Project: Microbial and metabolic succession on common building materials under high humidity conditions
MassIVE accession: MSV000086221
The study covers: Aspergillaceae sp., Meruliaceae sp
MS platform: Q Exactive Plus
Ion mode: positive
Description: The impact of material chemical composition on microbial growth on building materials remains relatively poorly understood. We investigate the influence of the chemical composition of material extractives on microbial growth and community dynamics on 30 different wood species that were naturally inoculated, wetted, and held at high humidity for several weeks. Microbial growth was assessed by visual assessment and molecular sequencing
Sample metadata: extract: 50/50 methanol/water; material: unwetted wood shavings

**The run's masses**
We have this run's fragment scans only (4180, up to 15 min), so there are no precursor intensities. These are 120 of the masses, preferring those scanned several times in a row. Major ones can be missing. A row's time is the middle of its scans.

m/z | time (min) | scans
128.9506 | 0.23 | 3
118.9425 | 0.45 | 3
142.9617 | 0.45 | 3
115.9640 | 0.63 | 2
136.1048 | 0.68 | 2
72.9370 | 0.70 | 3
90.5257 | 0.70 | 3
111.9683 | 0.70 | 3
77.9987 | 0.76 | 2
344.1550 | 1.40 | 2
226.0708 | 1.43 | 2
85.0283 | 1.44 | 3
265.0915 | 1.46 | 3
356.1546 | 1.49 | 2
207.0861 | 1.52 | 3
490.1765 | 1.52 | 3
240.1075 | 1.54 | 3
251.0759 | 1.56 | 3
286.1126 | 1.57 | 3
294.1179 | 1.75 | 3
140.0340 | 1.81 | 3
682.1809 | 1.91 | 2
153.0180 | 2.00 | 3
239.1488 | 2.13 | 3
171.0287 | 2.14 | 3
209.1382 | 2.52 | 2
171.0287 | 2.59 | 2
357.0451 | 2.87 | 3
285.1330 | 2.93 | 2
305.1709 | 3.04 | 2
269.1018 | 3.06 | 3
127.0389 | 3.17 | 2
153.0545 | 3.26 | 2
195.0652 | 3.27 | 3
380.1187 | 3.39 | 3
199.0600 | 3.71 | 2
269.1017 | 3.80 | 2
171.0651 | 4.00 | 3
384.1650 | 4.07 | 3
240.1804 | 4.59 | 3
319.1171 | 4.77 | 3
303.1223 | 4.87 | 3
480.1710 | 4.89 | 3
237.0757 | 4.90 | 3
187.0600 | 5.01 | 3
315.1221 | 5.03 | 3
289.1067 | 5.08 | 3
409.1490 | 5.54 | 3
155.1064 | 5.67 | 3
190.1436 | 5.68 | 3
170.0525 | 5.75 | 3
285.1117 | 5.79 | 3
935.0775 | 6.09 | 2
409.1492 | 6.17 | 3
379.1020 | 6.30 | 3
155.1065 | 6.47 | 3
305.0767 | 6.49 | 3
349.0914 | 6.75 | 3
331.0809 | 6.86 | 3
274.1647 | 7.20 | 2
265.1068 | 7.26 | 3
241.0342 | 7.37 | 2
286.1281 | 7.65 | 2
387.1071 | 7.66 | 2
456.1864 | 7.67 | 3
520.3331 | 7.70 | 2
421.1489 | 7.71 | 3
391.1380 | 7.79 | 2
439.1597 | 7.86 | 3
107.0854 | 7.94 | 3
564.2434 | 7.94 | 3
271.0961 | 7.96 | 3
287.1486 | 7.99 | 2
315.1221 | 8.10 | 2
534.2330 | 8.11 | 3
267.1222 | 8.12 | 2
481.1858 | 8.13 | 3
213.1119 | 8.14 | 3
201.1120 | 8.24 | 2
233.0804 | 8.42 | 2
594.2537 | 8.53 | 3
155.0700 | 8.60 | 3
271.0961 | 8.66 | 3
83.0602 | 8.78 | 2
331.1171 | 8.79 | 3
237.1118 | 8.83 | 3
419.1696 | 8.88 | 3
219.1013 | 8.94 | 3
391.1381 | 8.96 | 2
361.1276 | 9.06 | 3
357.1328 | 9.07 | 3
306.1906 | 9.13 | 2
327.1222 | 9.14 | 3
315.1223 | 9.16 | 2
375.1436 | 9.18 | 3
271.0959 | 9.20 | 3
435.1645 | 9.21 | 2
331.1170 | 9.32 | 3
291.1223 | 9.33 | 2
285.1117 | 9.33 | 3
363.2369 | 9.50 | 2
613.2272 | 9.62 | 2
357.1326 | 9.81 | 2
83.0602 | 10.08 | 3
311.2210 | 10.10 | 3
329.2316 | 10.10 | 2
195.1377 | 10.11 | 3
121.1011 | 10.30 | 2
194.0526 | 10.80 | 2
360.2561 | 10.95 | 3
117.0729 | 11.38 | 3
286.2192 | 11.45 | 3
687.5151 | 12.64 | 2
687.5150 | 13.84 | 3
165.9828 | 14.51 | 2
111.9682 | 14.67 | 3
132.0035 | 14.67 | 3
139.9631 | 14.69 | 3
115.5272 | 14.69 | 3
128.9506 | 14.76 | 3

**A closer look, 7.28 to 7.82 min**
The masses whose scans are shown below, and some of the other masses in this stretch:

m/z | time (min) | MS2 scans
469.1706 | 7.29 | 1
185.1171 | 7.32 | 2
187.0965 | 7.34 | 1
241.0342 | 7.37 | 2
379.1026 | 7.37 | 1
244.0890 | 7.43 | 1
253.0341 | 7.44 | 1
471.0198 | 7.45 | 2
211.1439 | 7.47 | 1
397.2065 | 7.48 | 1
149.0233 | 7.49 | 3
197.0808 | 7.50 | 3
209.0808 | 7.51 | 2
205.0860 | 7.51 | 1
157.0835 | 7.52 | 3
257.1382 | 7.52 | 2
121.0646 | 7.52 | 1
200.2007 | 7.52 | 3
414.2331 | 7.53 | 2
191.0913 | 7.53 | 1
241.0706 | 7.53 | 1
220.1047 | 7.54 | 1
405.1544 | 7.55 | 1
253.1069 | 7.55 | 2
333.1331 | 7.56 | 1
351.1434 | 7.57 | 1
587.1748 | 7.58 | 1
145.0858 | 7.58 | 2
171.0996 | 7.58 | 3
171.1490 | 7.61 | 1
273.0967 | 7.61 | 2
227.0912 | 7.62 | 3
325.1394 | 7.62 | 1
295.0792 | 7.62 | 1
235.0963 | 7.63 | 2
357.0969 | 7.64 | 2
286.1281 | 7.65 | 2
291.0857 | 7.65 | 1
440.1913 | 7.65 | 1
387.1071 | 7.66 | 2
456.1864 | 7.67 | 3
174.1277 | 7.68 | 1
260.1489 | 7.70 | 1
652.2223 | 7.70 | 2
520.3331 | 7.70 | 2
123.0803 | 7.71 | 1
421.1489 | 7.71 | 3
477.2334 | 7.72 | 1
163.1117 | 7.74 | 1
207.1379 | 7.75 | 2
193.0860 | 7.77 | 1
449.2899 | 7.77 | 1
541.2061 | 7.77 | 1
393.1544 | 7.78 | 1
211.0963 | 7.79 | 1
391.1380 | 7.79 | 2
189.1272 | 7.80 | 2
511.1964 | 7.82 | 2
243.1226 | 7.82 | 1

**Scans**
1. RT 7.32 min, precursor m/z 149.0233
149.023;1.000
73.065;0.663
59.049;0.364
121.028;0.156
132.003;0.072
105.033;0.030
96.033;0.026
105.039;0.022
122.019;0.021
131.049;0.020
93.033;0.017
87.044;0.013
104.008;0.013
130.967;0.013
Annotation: The ion is C8H5O3+. May be an in-source fragment.

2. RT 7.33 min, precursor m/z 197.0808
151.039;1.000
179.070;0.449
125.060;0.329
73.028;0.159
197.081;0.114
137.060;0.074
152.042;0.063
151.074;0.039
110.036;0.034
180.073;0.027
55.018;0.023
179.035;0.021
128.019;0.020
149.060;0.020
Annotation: [M+H]+ of C10H12O4; best candidate, uncertain: beta-Hydroxypropiovanillone, COc1cc(C(=O)CCO)ccc1O. Estimated probability 0.57. Likely class: Organooxygen compounds.
Candidates for C10H12O4 [M+H]+, with the chance of each:
0.57 beta-Hydroxypropiovanillone, COc1cc(C(=O)CCO)ccc1O
0.03 3-hydroxy-1-(3-hydroxy-4-methoxyphenyl)propan-1-one, COc1ccc(C(=O)CCO)cc1O
0.40 other
Fragment ions:
73.028 = C3H5O2+
125.060 = C7H9O2+ (loss of C3H4O2)
137.060 = C8H9O2+ (loss of C2H4O2)
151.039 = C8H7O3+ (loss of C2H6O)
179.070 = C10H11O3+ (loss of H2O)
197.081 = C10H13O4+ precursor

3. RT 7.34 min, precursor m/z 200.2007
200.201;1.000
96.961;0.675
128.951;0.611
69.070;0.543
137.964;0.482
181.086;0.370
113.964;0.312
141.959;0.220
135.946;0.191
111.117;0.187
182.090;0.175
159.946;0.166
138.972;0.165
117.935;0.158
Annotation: Tentative composition C12H26NO+. This spectrum alone may not be enough to confirm it. Much of the strong signal is not assigned to this ion.

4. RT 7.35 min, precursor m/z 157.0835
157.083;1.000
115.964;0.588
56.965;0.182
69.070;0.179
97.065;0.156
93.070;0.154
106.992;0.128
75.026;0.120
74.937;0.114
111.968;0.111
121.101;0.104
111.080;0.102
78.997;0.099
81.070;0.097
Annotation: Tentative composition C6H14NaO3+. This scan alone may not settle the call. Much of the strong signal is not assigned to this ion.

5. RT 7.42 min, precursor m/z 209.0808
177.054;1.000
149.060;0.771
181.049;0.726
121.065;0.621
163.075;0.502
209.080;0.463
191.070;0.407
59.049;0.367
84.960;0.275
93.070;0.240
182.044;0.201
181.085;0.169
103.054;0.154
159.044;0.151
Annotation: The ion is C11H13O4+. This scan alone may not settle the call. Estimated probability 0.98.
Fragment ions:
59.049 = C3H7O+
93.070 = C7H9+
103.054 = C8H7+
121.065 = C8H9O+ (loss of C3H4O3)
149.060 = C9H9O2+ (loss of C2H4O2)
159.044 = C10H7O2+
163.075 = C10H11O2+ (loss of CH2O2)
177.054 = C10H9O3+ (loss of CH4O)
181.049 = C9H9O4+ (loss of C2H4)
191.070 = C11H11O3+ (loss of H2O)
209.080 = C11H13O4+ precursor

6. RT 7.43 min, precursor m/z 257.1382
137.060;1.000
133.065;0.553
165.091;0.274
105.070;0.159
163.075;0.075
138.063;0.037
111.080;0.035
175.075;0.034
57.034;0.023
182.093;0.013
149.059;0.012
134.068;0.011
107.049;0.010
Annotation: [M+H]+ of C13H20O5; best candidate, uncertain: 2-[4-(3-Hydroxypropyl)-2-methoxyphenoxy]-1,3-propanediol, COc1cc(CCCO)ccc1OC(CO)CO. Estimated probability 0.65. Likely class: Phenol ethers.
Candidates for C13H20O5 [M+H]+, with the chance of each:
0.65 2-[4-(3-Hydroxypropyl)-2-methoxyphenoxy]-1,3-propanediol, COc1cc(CCCO)ccc1OC(CO)CO
0.35 other
Fragment ions:
105.070 = C8H9+
133.065 = C9H9O+
137.060 = C8H9O2+
163.075 = C10H11O2+
165.091 = C10H13O2+ (loss of C3H8O3)

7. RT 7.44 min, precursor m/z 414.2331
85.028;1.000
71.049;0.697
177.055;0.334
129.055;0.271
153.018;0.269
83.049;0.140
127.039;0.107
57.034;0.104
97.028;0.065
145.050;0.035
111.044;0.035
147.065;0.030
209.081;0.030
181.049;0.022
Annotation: Ion C17H36NO10+, likely [M+NH4]+ of C17H32O10; structure open. Estimated probability 0.96. Likely class: Fatty Acyls.
Fragment ions:
57.034 = C3H5O+
71.049 = C4H7O+
83.049 = C5H7O+
85.028 = C4H5O2+
97.028 = C5H5O2+
127.039 = C6H7O3+
129.055 = C6H9O3+
153.018 = C7H5O4+
177.055 = C10H9O3+

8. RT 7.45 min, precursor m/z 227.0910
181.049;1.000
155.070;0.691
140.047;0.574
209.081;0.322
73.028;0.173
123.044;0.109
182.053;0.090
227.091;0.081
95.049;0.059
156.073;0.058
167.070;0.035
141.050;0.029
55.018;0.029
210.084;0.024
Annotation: Likely COc1cc(C(=O)CCO)cc(OC)c1O (C11H14O5, [M+H]+). Estimated probability 0.73. Likely class: Organooxygen compounds.
Candidates for C11H14O5 [M+H]+, with the chance of each:
0.73 COc1cc(C(=O)CCO)cc(OC)c1O
0.27 other
Fragment ions:
73.028 = C3H5O2+
95.049 = C6H7O+
123.044 = C7H7O2+
140.047 = C7H8O3+•
155.070 = C8H11O3+ (loss of C3H4O2)
181.049 = C9H9O4+ (loss of C2H6O)
209.081 = C11H13O4+ (loss of H2O)
227.091 = C11H15O5+ precursor

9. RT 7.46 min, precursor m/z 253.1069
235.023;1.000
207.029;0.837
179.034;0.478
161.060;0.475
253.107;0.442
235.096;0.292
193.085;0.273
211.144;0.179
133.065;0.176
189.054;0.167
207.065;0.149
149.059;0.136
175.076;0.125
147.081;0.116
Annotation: Tentative composition C13H17O5+. Estimated probability 0.85.
Fragment ions:
133.065 = C9H9O+
147.081 = C10H11O+
149.059 = C9H9O2+
161.060 = C10H9O2+ (loss of C3H8O3)
175.076 = C11H11O2+ (loss of C2H6O3)
179.034 = C9H7O4+ (loss of C4H10O)
189.054 = C11H9O3+
193.085 = C11H13O3+ (loss of C2H4O2)
207.065 = C11H11O4+ (loss of C2H6O)
235.096 = C13H15O4+ (loss of H2O)
253.107 = C13H17O5+ precursor

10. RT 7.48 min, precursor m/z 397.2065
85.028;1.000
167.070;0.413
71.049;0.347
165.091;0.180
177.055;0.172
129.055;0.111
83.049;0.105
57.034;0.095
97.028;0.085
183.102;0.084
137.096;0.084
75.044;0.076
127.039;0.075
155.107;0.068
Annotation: Elutes with scan 7, and together they fit one molecule, C17H32O10, as [M+NH4]+ there and [M+H]+ here. That would make the ion C17H33O10+.
Candidates for C17H32O10 [M+H]+, with the chance of each:
0.10 CCC(C)COC1OC(COC2OC(C)C(O)C(O)C2O)C(O)C(O)C1O
0.05 CCCC(C)OC1OC(COC2OC(C)C(O)C(O)C2O)C(O)C(O)C1O
0.85 other
Fragment ions:
57.034 = C3H5O+
71.049 = C4H7O+
75.044 = C3H7O2+
83.049 = C5H7O+
85.028 = C4H5O2+
97.028 = C5H5O2+
127.039 = C6H7O3+
129.055 = C6H9O3+
137.096 = C9H13O+
155.107 = C9H15O2+
165.091 = C10H13O2+
167.070 = C9H11O3+
177.055 = C10H9O3+
183.102 = C10H15O3+

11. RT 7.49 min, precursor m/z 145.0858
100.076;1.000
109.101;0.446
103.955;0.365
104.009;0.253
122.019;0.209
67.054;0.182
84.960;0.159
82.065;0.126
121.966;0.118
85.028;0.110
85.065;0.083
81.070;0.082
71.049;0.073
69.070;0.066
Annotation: Ion C7H13O3+, likely [M+H]+ of C7H12O3; structure open. Much of the strong signal is not assigned to this ion.

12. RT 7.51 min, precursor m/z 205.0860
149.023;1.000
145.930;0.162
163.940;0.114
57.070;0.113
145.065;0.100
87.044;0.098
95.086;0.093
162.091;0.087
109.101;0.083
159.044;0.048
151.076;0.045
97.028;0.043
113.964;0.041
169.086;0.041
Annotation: Tentative composition C12H13O3+. Estimated probability 0.87.
Candidates for C12H14O4 [M+H-H2O]+, with the chance of each:
0.20 Diethyl phthalate, CCOC(=O)c1ccccc1C(=O)OCC
0.05 Monobutyl phthalate, CCCCOC(=O)c1ccccc1C(=O)O
0.75 other
Fragment ions:
57.070 = C4H9+
87.044 = C4H7O2+
97.028 = C5H5O2+
145.065 = C10H9O+ (loss of C2H4O2)
149.023 = C8H5O3+ (loss of C4H8)
151.076 = C9H11O2+ (loss of C3H2O)
159.044 = C10H7O2+ (loss of C2H6O)

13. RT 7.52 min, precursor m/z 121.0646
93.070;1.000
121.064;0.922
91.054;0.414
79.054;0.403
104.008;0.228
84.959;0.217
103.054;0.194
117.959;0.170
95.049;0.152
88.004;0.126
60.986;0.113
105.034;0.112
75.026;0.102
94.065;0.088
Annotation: The ion is C8H9O+. May be an in-source fragment. Estimated probability 0.95.
Fragment ions:
79.054 = C6H7+ (loss of C2H2O)
91.054 = C7H7+ (loss of CH2O)
93.070 = C7H9+ (loss of CO)
95.049 = C6H7O+ (loss of C2H2)
103.054 = C8H7+ (loss of H2O)
105.034 = C7H5O+ (loss of CH4)
121.064 = C8H9O+ precursor

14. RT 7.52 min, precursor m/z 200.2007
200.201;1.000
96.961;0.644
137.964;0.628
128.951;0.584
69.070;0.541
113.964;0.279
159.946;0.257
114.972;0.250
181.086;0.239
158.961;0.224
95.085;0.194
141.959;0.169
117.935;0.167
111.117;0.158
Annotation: Tentative composition C12H26NO+. This spectrum alone may not be enough to confirm it. Much of the strong signal is not assigned to this ion.

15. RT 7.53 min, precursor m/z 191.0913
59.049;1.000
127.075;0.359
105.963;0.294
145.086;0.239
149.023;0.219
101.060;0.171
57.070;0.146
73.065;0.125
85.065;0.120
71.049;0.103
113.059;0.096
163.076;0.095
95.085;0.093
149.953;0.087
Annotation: Ion C8H15O5+, likely [M+H]+ of C8H14O5; structure open. Estimated probability 0.73.
Fragment ions:
57.070 = C4H9+
59.049 = C3H7O+
71.049 = C4H7O+
73.065 = C4H9O+
85.065 = C5H9O+
95.085 = C7H11+ (loss of CH4O5)
101.060 = C5H9O2+ (loss of C3H6O3)
113.059 = C6H9O2+ (loss of C2H6O3)
127.075 = C7H11O2+ (loss of CH2O2 + H2O)
145.086 = C7H13O3+ (loss of CH2O2)

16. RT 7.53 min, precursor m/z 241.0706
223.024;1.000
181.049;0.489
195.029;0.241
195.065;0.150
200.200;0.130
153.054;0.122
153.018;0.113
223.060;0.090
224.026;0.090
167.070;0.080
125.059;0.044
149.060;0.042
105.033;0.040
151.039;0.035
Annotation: Ion C11H13O6+, likely [M+H]+ of C11H12O6; structure open. Much of the strong signal is not assigned to this ion.

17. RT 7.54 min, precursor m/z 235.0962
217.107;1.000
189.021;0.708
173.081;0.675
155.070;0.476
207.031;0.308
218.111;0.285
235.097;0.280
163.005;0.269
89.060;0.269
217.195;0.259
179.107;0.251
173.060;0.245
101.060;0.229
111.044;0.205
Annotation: Ion C13H15O4+, likely [M+H]+ of C13H14O4; structure open.

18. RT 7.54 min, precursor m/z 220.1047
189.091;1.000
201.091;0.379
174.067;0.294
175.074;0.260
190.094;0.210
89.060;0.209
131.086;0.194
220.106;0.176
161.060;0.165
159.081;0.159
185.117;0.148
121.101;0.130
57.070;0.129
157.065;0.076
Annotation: The ion is C13H15O3+. The selected precursor is its M+1 isotope peak. Estimated probability 0.90.

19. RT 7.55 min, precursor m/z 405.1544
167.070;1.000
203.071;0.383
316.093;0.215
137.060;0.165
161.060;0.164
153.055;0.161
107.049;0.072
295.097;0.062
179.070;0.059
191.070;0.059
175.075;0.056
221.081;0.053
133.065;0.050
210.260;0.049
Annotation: The ion is C21H25O8+. Estimated probability 1.00.
Fragment ions:
107.049 = C7H7O+
133.065 = C9H9O+
137.060 = C8H9O2+
153.055 = C8H9O3+
161.060 = C10H9O2+
167.070 = C9H11O3+
175.075 = C11H11O2+
179.070 = C10H11O3+
191.070 = C11H11O3+
203.071 = C12H11O3+
221.081 = C12H13O4+
295.097 = C18H15O4+
316.093 = C17H16O6+•

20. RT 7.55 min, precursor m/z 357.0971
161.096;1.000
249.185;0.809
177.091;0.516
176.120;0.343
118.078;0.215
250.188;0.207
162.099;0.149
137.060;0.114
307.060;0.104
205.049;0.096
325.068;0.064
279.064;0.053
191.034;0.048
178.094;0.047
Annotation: Ion C19H17O7+, likely [M+H]+ of C19H16O7; structure open. Estimated probability 0.89.
Fragment ions:
118.078 = C9H10+•
137.060 = C8H9O2+
161.096 = C11H13O+
177.091 = C11H13O2+
191.034 = C10H7O4+
205.049 = C11H9O4+
279.064 = C17H11O4+ (loss of C2H6O3)
307.060 = C18H11O5+

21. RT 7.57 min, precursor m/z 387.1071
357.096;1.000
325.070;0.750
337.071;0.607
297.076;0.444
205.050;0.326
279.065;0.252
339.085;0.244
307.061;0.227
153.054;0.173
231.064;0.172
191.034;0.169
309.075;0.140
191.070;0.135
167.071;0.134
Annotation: Ion C20H19O8+, likely [M+H]+ of C20H18O8; structure open. Estimated probability 0.96.
Fragment ions:
153.054 = C8H9O3+
167.071 = C9H11O3+
191.034 = C10H7O4+
191.070 = C11H11O3+
205.050 = C11H9O4+
231.064 = C13H11O4+
279.065 = C17H11O4+
297.076 = C17H13O5+ (loss of C3H6O3)
307.061 = C18H11O5+
309.075 = C18H13O5+ (loss of C2H6O3)
325.070 = C18H13O6+ (loss of C2H6O2)
337.071 = C19H13O6+
339.085 = C19H15O6+ (loss of CH4O2)
357.096 = C19H17O7+ (loss of CH2O)

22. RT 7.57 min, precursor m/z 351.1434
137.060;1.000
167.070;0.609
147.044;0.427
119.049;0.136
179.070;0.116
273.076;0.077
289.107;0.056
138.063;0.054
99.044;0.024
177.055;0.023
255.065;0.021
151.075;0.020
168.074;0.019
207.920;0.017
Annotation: Ion C18H23O7+, likely [M+H]+ of C18H22O7; structure open. Estimated probability 0.97.
Candidates for C18H22O7 [M+H]+, with the chance of each:
0.17 syringylglycerol beta-guaiacyl ether, COc1ccccc1OC(CO)C(O)c1cc(OC)c(O)c(OC)c1
0.08 COc1cc(C(CO)C(O)c2cc(OC)c(O)c(OC)c2)ccc1O
0.06 Guaiacylglycerol B syringyl ether, COc1cc(C(O)C(CO)Oc2c(OC)cccc2OC)ccc1O
0.69 other
Fragment ions:
119.049 = C8H7O+
137.060 = C8H9O2+
147.044 = C9H7O2+
167.070 = C9H11O3+
179.070 = C10H11O3+
273.076 = C15H13O5+
289.107 = C16H17O5+ (loss of C2H6O2)

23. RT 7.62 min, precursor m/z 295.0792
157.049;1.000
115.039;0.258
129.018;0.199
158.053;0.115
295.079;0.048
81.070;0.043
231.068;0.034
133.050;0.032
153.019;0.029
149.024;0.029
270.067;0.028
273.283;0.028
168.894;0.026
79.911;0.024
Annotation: Tentative composition C14H15O7+. Estimated probability 0.89.
Fragment ions:
81.070 = C6H9+
115.039 = C5H7O3+
129.018 = C5H5O4+
157.049 = C7H9O4+
295.079 = C14H15O7+ precursor

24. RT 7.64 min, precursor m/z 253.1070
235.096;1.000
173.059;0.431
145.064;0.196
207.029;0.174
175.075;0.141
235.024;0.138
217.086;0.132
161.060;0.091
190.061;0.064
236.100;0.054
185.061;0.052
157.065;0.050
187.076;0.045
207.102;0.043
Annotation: Ion C13H17O5+, likely [M+H]+ of C13H16O5; structure open. Estimated probability 0.97.
Fragment ions:
145.064 = C10H9O+
157.065 = C11H9O+
161.060 = C10H9O2+ (loss of C3H8O3)
173.059 = C11H9O2+
175.075 = C11H11O2+ (loss of C2H6O3)
187.076 = C12H11O2+
207.102 = C12H15O3+ (loss of CH2O2)
217.086 = C13H13O3+ (loss of 2 H2O)
235.096 = C13H15O4+ (loss of H2O)

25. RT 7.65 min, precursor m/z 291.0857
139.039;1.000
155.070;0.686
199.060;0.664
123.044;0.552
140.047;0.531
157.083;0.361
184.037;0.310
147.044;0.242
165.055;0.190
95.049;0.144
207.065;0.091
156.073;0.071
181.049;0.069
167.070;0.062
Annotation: Ion C15H15O6+, likely [M+H]+ of C15H14O6; structure open. Estimated probability 0.94.
Candidates for C15H14O6 [M+H]+, with the chance of each:
0.36 epicatechin, Oc1cc(O)c2c(c1)OC(c1ccc(O)c(O)c1)C(O)C2
0.64 other
Fragment ions:
95.049 = C6H7O+
123.044 = C7H7O2+
139.039 = C7H7O3+
140.047 = C7H8O3+•
147.044 = C9H7O2+
155.070 = C8H11O3+
165.055 = C9H9O3+
167.070 = C9H11O3+
181.049 = C9H9O4+
199.060 = C9H11O5+ (loss of C6H4O)
207.065 = C11H11O4+ (loss of C4H4O2)

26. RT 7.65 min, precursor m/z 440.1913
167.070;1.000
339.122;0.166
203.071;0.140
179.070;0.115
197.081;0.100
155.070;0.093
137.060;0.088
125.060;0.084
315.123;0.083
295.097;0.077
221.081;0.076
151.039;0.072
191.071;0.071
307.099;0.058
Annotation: Ion C21H30NO9+, likely [M+NH4]+ of C21H26O9; structure open. Estimated probability 0.98.
Fragment ions:
125.060 = C7H9O2+
137.060 = C8H9O2+
151.039 = C8H7O3+
155.070 = C8H11O3+
167.070 = C9H11O3+
179.070 = C10H11O3+
191.071 = C11H11O3+
197.081 = C10H13O4+
203.071 = C12H11O3+
221.081 = C12H13O4+
295.097 = C18H15O4+
315.123 = C18H19O5+
339.122 = C20H19O5+

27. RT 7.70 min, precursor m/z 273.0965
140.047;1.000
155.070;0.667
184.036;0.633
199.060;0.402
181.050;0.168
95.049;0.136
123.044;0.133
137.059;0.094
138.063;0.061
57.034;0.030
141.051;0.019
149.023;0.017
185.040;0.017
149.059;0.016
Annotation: Ion C12H17O7+, likely [M+H]+ of C12H16O7; structure open. Estimated probability 1.00. Likely class: Benzene and substituted derivatives.
Candidates for C12H16O7 [M+H]+, with the chance of each:
0.13 COc1cc(C(=O)O)cc(OC)c1OCC(O)CO (in silico)
0.10 2,3-dihydroxypropyl 4-hydroxy-3,5-dimethoxybenzoate, COc1cc(C(=O)OCC(O)CO)cc(OC)c1O
0.10 COc1cc(C(=O)OC(CO)CO)cc(OC)c1O
0.03 COc1cc(C(=O)O)cc(OC)c1OC(CO)CO (in silico)
0.64 other
Fragment ions:
95.049 = C6H7O+
123.044 = C7H7O2+
137.059 = C8H9O2+
140.047 = C7H8O3+•
155.070 = C8H11O3+
181.050 = C9H9O4+ (loss of C3H8O3)
184.036 = C8H8O5+•
199.060 = C9H11O5+ (loss of C3H6O2)

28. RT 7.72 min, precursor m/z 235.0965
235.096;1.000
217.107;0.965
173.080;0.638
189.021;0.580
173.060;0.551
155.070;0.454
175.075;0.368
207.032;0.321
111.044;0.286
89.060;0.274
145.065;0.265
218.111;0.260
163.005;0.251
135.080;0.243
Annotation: Ion C13H15O4+, likely [M+H]+ of C13H14O4; structure open. Estimated probability 0.81.
Fragment ions:
89.060 = C4H9O2+
111.044 = C6H7O2+
135.080 = C9H11O+
145.065 = C10H9O+ (loss of C3H6O3)
155.070 = C8H11O3+ (loss of C5H4O)
173.060 = C11H9O2+ (loss of C2H6O2)
175.075 = C11H11O2+ (loss of C2H4O2)
235.096 = C13H15O4+ precursor

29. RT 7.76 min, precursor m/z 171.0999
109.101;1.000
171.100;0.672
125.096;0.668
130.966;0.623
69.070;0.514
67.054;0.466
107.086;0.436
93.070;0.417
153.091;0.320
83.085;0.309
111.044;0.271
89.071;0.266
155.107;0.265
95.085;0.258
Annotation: Tentative composition C7H16NaO3+. Another ion of the same compound would help confirm this.

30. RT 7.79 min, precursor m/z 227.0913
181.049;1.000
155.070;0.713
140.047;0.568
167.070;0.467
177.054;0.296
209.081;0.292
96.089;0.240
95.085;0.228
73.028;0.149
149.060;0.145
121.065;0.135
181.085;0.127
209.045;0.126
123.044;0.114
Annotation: [M+H]+ of C11H14O5; a weak lead is COc1cc(C(=O)CCO)cc(OC)c1O or something close to it. Estimated probability 0.50. Likely class: Organooxygen compounds.
Candidates for C11H14O5 [M+H]+, with the chance of each:
0.19 COc1cc(C(=O)CCO)cc(OC)c1O
0.81 other
Fragment ions:
73.028 = C3H5O2+
95.085 = C7H11+
121.065 = C8H9O+
123.044 = C7H7O2+
140.047 = C7H8O3+•
149.060 = C9H9O2+ (loss of C2H6O3)
155.070 = C8H11O3+ (loss of C3H4O2)
167.070 = C9H11O3+ (loss of C2H4O2)
177.054 = C10H9O3+
181.049 = C9H9O4+ (loss of C2H6O)
181.085 = C10H13O3+ (loss of CH2O2)
209.081 = C11H13O4+ (loss of H2O)

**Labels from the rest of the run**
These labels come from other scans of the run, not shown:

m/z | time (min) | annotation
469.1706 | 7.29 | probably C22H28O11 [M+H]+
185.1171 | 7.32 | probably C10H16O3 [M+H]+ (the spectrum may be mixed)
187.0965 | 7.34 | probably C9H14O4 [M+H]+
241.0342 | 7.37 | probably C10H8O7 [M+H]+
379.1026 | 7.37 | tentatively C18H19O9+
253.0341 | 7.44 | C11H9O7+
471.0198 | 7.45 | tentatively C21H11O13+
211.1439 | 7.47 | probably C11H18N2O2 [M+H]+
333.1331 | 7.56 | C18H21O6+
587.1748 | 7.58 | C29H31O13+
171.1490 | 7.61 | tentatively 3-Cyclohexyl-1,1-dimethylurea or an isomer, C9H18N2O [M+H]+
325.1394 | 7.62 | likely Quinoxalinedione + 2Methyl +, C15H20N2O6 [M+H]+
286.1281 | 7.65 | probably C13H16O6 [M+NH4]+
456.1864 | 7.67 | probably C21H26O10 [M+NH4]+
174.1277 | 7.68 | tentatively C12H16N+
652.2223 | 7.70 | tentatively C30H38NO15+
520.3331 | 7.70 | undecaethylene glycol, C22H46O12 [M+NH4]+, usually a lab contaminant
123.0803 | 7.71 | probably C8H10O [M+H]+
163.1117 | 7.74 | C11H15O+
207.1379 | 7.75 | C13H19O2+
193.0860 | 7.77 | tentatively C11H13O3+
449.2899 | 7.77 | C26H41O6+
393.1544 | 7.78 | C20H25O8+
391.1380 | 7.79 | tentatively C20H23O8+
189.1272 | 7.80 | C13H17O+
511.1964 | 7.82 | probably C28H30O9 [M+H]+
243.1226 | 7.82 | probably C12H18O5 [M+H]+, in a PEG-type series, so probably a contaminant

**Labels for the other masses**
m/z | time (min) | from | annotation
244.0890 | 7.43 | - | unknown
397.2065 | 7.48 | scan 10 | probably C17H32O10 [M+H]+
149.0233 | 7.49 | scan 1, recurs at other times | probably C8H5O3+ (perhaps background, or a peak's tail)
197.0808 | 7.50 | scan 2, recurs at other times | tentatively beta-Hydroxypropiovanillone, C10H12O4 [M+H]+ (perhaps background, or a peak's tail)
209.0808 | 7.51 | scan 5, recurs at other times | probably C11H13O4+ (perhaps background, or a peak's tail)
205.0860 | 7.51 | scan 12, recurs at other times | tentatively C12H13O3+ (perhaps background, or a peak's tail)
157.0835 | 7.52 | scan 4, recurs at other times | tentatively C6H14NaO3+ (the spectrum may be mixed) (perhaps background, or a peak's tail)
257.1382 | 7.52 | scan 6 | tentatively 2-[4-(3-Hydroxypropyl)-2-methoxyphenoxy]-1,3-propanediol, C13H20O5 [M+H]+
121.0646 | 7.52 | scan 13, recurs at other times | probably C8H9O+ (perhaps background, or a peak's tail)
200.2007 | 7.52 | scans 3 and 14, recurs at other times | tentatively C12H26NO+ (the spectrum may be mixed) (perhaps background, or a peak's tail)
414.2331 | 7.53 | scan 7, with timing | probably [M+NH4]+ of the molecule that gives 397.2065 (C17H32O10)
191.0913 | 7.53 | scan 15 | probably C8H14O5 [M+H]+
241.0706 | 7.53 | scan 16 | probably C11H12O6 [M+H]+ (the spectrum may be mixed)
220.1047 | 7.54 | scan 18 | perhaps an isotope peak of C13H15O3+
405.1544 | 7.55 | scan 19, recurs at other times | C21H25O8+ (perhaps background, or a peak's tail)
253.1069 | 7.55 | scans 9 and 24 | probably C13H16O5 [M+H]+
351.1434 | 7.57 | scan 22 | probably C18H22O7 [M+H]+
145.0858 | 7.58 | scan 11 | probably C7H12O3 [M+H]+ (the spectrum may be mixed)
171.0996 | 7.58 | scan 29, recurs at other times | tentatively C7H16NaO3+ (perhaps background, or a peak's tail)
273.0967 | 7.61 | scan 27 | probably C12H16O7 [M+H]+
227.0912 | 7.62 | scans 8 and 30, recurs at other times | likely COc1cc(C(=O)CCO)cc(OC)c1O, C11H14O5 [M+H]+ (perhaps background, or a peak's tail)
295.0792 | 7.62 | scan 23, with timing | tentatively C14H15O7+, though it may just be [M+Na]+ of the molecule that gives 273.0967 (C12H16O7)
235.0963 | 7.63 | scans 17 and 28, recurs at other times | probably C13H14O4 [M+H]+ (perhaps background, or a peak's tail)
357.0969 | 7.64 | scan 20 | probably C19H16O7 [M+H]+
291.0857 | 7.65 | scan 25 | probably C15H14O6 [M+H]+
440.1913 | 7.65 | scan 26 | probably C21H26O9 [M+NH4]+
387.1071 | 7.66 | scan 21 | probably C20H18O8 [M+H]+
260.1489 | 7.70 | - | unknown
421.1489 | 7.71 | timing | probably [M+H-H2O]+ of the molecule that gives 456.1864 (C21H26O10)
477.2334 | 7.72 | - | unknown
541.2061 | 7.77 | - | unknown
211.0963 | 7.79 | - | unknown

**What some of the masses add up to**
- At 7.48 min, 2 masses probably come from one molecule, C17H32O10: 397.2065 [M+H]+ and 414.2331 [M+NH4]+.
- At 7.67 min, 2 masses probably come from one molecule, C21H26O10: 456.1864 [M+NH4]+ and 421.1489 [M+H-H2O]+.